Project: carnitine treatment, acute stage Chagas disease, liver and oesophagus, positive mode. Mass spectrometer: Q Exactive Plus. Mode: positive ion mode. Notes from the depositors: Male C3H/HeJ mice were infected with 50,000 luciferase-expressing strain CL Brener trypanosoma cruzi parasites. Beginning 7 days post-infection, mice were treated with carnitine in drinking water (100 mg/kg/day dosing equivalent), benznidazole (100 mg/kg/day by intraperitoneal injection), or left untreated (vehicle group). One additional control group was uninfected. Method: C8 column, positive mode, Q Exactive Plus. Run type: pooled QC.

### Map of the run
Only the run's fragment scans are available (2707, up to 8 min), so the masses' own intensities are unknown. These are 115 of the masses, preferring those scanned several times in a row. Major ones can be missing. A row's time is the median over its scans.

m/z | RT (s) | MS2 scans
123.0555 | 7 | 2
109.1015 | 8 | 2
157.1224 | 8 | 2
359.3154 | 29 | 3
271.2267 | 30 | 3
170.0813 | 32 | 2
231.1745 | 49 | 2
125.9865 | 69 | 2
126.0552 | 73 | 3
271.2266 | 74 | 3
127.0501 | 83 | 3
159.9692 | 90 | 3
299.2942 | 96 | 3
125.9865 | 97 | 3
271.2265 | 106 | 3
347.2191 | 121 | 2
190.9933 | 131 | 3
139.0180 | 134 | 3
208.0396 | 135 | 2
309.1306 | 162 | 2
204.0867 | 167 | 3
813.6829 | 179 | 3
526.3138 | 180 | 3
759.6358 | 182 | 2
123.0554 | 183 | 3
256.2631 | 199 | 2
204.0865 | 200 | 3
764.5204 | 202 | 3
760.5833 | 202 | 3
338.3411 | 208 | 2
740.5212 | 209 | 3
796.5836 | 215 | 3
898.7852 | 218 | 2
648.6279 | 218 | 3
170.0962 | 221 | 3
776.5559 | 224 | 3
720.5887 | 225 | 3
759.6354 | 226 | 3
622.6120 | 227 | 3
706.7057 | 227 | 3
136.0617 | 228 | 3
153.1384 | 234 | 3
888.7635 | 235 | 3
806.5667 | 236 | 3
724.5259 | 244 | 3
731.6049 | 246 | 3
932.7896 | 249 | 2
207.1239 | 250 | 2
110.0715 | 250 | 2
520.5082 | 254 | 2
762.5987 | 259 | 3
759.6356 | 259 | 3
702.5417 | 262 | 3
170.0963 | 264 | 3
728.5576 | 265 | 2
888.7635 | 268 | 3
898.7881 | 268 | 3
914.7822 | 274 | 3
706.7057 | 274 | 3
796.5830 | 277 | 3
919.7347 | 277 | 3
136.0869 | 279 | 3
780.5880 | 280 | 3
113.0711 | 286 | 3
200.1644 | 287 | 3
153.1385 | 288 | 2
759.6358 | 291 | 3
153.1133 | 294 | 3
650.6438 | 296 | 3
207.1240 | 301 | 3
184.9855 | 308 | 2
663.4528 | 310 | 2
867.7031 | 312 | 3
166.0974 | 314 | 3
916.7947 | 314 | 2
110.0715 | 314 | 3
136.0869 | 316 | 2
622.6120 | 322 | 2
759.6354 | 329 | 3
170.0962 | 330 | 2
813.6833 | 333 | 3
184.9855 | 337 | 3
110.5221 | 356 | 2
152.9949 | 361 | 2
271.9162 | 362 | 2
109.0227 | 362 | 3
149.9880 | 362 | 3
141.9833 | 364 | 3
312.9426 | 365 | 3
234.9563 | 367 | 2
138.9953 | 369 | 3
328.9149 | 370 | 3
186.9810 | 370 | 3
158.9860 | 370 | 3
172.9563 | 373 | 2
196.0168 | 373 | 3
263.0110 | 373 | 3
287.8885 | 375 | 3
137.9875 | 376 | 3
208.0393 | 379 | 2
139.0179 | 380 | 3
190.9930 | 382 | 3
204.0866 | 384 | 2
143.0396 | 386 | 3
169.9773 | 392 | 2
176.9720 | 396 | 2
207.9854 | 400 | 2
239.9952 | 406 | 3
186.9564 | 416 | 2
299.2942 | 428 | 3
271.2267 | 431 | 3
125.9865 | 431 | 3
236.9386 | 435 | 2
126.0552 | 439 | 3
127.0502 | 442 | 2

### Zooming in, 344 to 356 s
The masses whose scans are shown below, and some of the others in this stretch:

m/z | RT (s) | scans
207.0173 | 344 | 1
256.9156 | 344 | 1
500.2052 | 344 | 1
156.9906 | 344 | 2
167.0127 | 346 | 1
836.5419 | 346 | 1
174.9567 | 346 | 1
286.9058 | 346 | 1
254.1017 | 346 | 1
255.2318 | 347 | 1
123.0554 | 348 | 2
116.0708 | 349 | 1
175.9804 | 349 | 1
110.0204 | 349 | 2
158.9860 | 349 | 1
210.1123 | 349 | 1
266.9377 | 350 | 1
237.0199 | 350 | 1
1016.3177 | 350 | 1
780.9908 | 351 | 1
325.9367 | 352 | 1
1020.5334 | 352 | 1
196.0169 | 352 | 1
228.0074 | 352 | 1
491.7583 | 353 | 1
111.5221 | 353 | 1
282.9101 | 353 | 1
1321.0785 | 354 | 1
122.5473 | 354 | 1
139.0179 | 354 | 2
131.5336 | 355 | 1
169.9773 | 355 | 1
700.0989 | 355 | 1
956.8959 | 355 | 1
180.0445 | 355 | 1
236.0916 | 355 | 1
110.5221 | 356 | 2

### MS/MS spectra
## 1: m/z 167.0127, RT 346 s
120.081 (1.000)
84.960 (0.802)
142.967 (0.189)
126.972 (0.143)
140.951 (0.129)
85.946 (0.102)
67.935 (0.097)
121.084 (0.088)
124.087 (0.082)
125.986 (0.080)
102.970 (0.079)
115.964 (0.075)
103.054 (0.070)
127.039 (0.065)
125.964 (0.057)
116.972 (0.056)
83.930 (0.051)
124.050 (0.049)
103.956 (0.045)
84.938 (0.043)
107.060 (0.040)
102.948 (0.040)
Likely inorganic or metal-containing ion. This scan alone may not settle the call.

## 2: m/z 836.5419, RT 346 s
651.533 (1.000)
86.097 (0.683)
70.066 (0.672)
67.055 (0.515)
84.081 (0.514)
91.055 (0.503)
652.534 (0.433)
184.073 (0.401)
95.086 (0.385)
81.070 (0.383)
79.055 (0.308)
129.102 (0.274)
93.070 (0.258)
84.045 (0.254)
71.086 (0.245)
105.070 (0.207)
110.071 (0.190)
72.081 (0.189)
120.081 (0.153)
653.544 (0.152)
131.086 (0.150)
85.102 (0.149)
Best ion formula, uncertain: C46H79NO10P+.
Peak assignments: 67.055 = C5H7+ | 70.066 = C4H8N+ | 71.086 = C5H11+ | 72.081 = C4H10N+ | 79.055 = C6H7+ | 81.070 = C6H9+ | 84.045 = C4H6NO+ | 84.081 = C5H10N+ | 85.102 = C6H13+ | 86.097 = C5H12N+ | 91.055 = C7H7+ | 93.070 = C7H9+ | 95.086 = C7H11+ | 105.070 = C8H9+ | 120.081 = C8H10N+ | 131.086 = C10H11+ | 184.073 = C5H15NO4P+

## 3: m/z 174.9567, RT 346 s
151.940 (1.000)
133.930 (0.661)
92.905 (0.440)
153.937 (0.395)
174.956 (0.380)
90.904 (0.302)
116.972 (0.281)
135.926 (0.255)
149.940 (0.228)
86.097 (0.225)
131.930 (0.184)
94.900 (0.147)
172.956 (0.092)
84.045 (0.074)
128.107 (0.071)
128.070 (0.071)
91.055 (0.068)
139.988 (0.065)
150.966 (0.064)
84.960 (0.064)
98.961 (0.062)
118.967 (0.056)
Likely inorganic or metal-containing ion.

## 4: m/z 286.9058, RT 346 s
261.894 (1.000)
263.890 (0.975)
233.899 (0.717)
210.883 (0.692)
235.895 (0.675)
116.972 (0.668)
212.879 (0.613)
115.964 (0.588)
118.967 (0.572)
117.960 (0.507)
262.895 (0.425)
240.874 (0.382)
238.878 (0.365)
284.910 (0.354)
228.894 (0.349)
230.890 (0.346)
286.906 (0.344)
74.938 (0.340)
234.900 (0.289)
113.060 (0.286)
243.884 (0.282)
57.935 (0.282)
Likely inorganic or metal-containing ion.

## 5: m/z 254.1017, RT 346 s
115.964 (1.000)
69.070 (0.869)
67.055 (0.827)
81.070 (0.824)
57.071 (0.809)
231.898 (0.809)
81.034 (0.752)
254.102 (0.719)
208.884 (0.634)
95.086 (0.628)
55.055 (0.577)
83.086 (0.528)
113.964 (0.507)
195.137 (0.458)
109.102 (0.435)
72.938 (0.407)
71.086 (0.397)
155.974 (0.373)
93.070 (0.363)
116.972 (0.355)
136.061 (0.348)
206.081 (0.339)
Best ion formula, uncertain: C12H16NO5+. This spectrum alone may not be enough to confirm it.
Peak assignments: 55.055 = C4H7+ loss of C8H9NO5 | 57.071 = C4H9+ loss of C8H7NO5 | 67.055 = C5H7+ loss of C7H9NO5 | 69.070 = C5H9+ loss of C7H7NO5 | 71.086 = C5H11+ loss of C7H5NO5 | 81.034 = C5H5O+ loss of C7H11NO4 | 81.070 = C6H9+ loss of C6H7NO5 | 83.086 = C6H11+ loss of C6H5NO5 | 93.070 = C7H9+ loss of C5H7NO5 | 95.086 = C7H11+ loss of C5H5NO5 | 109.102 = C8H13+ loss of C4H3NO5 | 136.061 = C4H10NO4+ loss of C8H6O | 206.081 = C11H12NO3+ loss of CH4O2 | 254.102 = C12H16NO5+ (precursor)

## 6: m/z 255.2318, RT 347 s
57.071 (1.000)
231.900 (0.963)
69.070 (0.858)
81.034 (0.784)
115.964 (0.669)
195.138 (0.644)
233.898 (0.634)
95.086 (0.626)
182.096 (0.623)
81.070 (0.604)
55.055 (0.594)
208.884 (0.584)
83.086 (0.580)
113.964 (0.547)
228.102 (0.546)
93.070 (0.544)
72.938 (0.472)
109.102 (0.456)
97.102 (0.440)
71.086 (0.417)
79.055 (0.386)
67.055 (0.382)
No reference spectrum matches. No confident formula. Low-mass fragments fit 109.102 C8H13+, 97.102 C7H13+, 95.086 C7H11+, 83.086 C6H11+, 81.070 C6H9+, 71.086 C5H11+, 69.070 C5H9+, 67.055 C5H7+, 57.071 C4H9+.

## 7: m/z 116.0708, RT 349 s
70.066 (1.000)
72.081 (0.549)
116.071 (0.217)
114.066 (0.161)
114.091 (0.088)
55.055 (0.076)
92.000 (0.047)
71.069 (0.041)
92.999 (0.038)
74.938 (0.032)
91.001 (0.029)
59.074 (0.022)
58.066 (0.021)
Tentatively Proline, O=C(O)C1CCCN1 (C5H9NO2, [M+H]+).
Possible structures for C5H9NO2 [M+H]+ (probability): Proline, O=C(O)C1CCCN1 0.68 | 2-imino-3-methylbutanoic acid, CC(C)C(=N)C(=O)O 0.04 | 2-(prop-1-enylamino)acetic acid, CC=CNCC(=O)O 0.03 | something else 0.25
Peak assignments: 55.055 = C4H7+ loss of CH3NO2 | 70.066 = C4H8N+ loss of CH2O2 | 72.081 = C4H10N+ loss of CO2 | 116.071 = C5H10NO2+ (precursor)

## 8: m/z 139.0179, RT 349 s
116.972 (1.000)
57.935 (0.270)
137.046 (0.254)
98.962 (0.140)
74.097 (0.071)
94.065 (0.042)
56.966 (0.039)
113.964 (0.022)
Likely inorganic or metal-containing ion.

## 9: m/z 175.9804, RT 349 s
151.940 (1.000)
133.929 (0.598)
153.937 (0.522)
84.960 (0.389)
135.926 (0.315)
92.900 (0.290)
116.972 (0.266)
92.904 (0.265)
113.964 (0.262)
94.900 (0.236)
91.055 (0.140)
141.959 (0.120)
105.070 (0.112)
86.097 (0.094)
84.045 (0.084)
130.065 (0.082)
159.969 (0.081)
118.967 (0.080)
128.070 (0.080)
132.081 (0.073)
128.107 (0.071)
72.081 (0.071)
Likely inorganic or metal-containing ion.

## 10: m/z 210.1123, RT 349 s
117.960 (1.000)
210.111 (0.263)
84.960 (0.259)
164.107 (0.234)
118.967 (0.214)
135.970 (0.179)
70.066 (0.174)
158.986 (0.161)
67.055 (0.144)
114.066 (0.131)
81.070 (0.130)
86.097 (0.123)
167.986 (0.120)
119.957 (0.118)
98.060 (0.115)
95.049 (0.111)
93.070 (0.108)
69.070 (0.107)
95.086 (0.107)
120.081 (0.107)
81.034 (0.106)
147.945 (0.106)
Best ion formula, uncertain: C11H16NO3+. Much of the strong signal is not assigned to this ion.

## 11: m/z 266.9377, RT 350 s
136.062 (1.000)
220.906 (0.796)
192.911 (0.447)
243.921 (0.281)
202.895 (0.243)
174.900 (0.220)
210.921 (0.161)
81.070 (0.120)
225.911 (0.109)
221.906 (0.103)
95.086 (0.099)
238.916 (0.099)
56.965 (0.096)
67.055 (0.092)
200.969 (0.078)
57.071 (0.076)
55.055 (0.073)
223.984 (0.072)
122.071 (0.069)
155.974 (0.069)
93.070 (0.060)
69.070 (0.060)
Likely inorganic or metal-containing ion. This scan alone may not settle the call.

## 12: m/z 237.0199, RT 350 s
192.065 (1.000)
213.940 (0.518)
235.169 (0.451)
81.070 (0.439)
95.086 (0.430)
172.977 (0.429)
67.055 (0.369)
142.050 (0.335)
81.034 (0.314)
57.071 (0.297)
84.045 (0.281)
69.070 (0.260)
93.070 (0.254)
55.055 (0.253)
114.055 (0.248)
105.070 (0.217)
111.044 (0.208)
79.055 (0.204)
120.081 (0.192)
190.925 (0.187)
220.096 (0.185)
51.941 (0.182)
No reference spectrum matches. No confident formula. Low-mass fragments fit 114.055 C5H8NO2+, 111.044 C6H7O2+, 84.045 C4H6NO+, 81.034 C5H5O+. Possible markers: 84.045 (glutamate or glutamine fragment).

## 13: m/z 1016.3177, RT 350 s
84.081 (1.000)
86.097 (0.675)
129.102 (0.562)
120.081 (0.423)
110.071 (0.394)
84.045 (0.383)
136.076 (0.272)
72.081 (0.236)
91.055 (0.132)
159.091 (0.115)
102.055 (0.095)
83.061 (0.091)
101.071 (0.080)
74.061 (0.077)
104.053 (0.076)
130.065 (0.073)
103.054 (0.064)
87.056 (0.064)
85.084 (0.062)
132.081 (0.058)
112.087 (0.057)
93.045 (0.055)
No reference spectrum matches. No confident formula. Low-mass fragments fit 159.091 C10H11N2+, 136.076 C8H10NO+, 132.081 C9H10N+, 129.102 C6H13N2O+, 120.081 C8H10N+, 112.087 C5H10N3+, 110.071 C5H8N3+, 103.054 C8H7+, 102.055 C4H8NO2+, 101.071 C4H9N2O+, 93.045 C5H5N2+, 91.055 C7H7+, 87.056 C3H7N2O+, 86.097 C5H12N+, 84.081 C5H10N+, 84.045 C4H6NO+, 83.061 C4H7N2+, 74.061 C3H8NO+, 72.081 C4H10N+. Possible markers: 136.076 (tyrosine immonium), 120.081 (phenylalanine immonium), 110.071 (histidine immonium).

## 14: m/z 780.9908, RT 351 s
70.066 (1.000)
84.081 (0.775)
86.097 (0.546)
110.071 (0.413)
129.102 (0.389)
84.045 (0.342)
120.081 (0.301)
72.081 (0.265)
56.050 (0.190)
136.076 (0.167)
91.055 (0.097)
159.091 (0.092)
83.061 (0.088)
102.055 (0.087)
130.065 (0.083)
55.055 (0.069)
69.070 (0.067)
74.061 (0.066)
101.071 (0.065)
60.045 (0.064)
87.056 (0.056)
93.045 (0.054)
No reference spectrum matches. No confident formula. Low-mass fragments fit 136.076 C8H10NO+, 130.065 C9H8N+, 129.102 C6H13N2O+, 120.081 C8H10N+, 110.071 C5H8N3+, 102.055 C4H8NO2+, 101.071 C4H9N2O+, 93.045 C5H5N2+, 91.055 C7H7+, 87.056 C3H7N2O+, 86.097 C5H12N+, 84.081 C5H10N+, 84.045 C4H6NO+, 83.061 C4H7N2+, 74.061 C3H8NO+, 72.081 C4H10N+, 70.066 C4H8N+, 69.070 C5H9+, 60.045 C2H6NO+. Possible markers: 136.076 (tyrosine immonium), 120.081 (phenylalanine immonium), 110.071 (histidine immonium).

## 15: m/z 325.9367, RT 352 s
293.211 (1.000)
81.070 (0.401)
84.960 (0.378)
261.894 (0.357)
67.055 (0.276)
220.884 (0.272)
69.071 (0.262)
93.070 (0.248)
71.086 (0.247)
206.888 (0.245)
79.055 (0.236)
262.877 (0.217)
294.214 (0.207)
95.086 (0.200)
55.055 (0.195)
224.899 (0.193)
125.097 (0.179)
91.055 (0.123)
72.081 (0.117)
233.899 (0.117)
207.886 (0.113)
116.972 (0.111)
Likely inorganic or metal-containing ion. This scan alone may not settle the call.

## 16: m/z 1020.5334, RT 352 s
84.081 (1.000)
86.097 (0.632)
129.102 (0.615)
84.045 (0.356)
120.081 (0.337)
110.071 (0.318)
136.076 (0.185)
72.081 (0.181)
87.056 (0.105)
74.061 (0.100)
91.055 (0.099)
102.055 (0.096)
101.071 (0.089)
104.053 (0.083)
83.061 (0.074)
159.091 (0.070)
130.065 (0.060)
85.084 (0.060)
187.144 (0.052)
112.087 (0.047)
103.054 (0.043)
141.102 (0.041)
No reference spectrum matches. No confident formula. Low-mass fragments fit 136.076 C8H10NO+, 130.065 C9H8N+, 129.102 C6H13N2O+, 120.081 C8H10N+, 110.071 C5H8N3+, 102.055 C4H8NO2+, 101.071 C4H9N2O+, 91.055 C7H7+, 87.056 C3H7N2O+, 86.097 C5H12N+, 84.081 C5H10N+, 84.045 C4H6NO+, 83.061 C4H7N2+, 74.061 C3H8NO+, 72.081 C4H10N+. Possible markers: 136.076 (tyrosine immonium), 120.081 (phenylalanine immonium), 110.071 (histidine immonium).

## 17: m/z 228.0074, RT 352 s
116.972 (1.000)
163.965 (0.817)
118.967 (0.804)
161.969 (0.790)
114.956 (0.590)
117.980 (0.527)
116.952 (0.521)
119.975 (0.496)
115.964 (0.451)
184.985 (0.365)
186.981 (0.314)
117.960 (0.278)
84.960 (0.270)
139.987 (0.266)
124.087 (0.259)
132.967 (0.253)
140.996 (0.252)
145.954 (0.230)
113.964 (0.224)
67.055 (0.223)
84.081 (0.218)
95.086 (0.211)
Likely inorganic or metal-containing ion. This scan alone may not settle the call.

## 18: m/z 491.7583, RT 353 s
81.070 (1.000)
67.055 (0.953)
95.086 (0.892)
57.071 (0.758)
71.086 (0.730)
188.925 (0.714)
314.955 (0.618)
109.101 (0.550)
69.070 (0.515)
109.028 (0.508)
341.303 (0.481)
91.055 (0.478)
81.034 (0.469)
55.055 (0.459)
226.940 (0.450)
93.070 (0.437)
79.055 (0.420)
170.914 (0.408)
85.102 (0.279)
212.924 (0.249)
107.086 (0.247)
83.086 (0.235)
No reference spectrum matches. No confident formula. Low-mass fragments fit 109.101 C8H13+, 109.028 C6H5O2+, 107.086 C8H11+, 95.086 C7H11+, 93.070 C7H9+, 91.055 C7H7+, 85.102 C6H13+, 83.086 C6H11+, 81.070 C6H9+, 81.034 C5H5O+, 79.055 C6H7+, 69.070 C5H9+, 67.055 C5H7+. Possible markers: 91.055 (benzyl or tropylium).

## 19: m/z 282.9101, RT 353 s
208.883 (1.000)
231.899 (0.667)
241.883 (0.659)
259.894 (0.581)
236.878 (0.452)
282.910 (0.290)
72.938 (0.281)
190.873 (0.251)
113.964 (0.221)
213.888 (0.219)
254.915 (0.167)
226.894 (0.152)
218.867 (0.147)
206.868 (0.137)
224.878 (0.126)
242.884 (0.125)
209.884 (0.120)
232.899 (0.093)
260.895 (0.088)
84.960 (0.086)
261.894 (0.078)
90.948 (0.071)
Likely inorganic or metal-containing ion.

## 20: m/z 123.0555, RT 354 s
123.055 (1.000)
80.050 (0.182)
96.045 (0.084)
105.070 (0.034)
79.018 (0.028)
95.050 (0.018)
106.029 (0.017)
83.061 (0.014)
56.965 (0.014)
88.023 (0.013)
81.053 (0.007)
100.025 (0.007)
[M+H]+ of C6H6N2O; probably Nicotinamide, NC(=O)c1cccnc1 or a near isomer. Class: Pyridines and derivatives.
Possible structures for C6H6N2O [M+H]+ (probability): Nicotinamide, NC(=O)c1cccnc1 0.46 | something else 0.54
Peak assignments: 79.018 = C5H3O+ loss of CH4N2 | 80.050 = C5H6N+ loss of HNCO | 96.045 = C5H6NO+ loss of HCN | 106.029 = C6H4NO+ loss of NH3 | 123.055 = C6H7N2O+ (precursor)

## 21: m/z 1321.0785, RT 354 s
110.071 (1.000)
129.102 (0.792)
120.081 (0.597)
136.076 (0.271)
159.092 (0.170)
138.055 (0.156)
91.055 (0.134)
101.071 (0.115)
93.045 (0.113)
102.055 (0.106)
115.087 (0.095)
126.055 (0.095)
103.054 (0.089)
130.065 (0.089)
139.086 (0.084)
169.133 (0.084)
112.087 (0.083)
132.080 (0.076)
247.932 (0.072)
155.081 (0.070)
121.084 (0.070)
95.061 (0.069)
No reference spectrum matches. No confident formula. Low-mass fragments fit 159.092 C10H11N2+, 138.055 C7H8NO2+, 136.076 C8H10NO+, 132.080 C9H10N+, 130.065 C9H8N+, 129.102 C6H13N2O+, 126.055 C6H8NO2+, 120.081 C8H10N+, 115.087 C5H11N2O+, 112.087 C5H10N3+, 110.071 C5H8N3+, 103.054 C8H7+, 102.055 C4H8NO2+, 101.071 C4H9N2O+, 95.061 C5H7N2+, 93.045 C5H5N2+, 91.055 C7H7+. Possible markers: 159.092 (tryptophan immonium), 136.076 (tyrosine immonium), 120.081 (phenylalanine immonium).

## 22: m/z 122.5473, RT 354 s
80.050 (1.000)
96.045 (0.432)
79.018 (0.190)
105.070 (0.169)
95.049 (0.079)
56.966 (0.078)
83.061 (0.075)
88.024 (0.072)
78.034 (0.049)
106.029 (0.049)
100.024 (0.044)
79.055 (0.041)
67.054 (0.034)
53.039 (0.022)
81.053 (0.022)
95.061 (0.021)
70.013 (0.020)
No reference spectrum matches. No confident formula.

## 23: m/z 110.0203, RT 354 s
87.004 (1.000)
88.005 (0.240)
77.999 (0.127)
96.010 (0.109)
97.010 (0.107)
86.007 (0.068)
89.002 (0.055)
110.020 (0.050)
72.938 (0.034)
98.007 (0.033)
Likely inorganic or metal-containing ion. This scan alone may not settle the call.

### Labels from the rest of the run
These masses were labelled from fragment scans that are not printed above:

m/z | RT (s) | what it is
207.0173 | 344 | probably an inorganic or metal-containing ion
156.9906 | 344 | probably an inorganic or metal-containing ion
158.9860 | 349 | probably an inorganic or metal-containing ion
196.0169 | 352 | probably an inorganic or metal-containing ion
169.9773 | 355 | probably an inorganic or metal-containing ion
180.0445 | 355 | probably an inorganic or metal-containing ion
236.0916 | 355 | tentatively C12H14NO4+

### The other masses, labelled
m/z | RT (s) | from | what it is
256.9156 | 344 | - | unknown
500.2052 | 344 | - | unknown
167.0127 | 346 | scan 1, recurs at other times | probably an inorganic or metal-containing ion (perhaps background, or a peak's tail)
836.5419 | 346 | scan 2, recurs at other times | tentatively C46H79NO10P+ (perhaps background, or a peak's tail)
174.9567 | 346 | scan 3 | probably an inorganic or metal-containing ion
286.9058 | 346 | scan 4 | probably an inorganic or metal-containing ion
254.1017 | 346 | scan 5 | tentatively C12H16NO5+
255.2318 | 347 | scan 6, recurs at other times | unknown (perhaps background, or a peak's tail)
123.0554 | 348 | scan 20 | likely Nicotinamide or an isomer, C6H6N2O [M+H]+
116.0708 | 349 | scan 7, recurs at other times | tentatively Proline, C5H9NO2 [M+H]+ (perhaps background, or a peak's tail)
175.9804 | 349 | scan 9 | probably an inorganic or metal-containing ion
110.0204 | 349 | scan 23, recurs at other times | probably an inorganic or metal-containing ion (perhaps background, or a peak's tail)
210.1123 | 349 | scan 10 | tentatively C11H16NO3+ (the spectrum may be mixed)
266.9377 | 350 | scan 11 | probably an inorganic or metal-containing ion
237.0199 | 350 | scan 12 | unknown
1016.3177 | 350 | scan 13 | unknown
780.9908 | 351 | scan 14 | unknown
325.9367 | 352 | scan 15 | probably an inorganic or metal-containing ion
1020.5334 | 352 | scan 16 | unknown
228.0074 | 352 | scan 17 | probably an inorganic or metal-containing ion
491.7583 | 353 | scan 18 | unknown
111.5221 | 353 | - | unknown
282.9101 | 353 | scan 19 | probably an inorganic or metal-containing ion
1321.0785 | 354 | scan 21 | unknown
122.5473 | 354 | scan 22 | unknown
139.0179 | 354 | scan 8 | probably an inorganic or metal-containing ion
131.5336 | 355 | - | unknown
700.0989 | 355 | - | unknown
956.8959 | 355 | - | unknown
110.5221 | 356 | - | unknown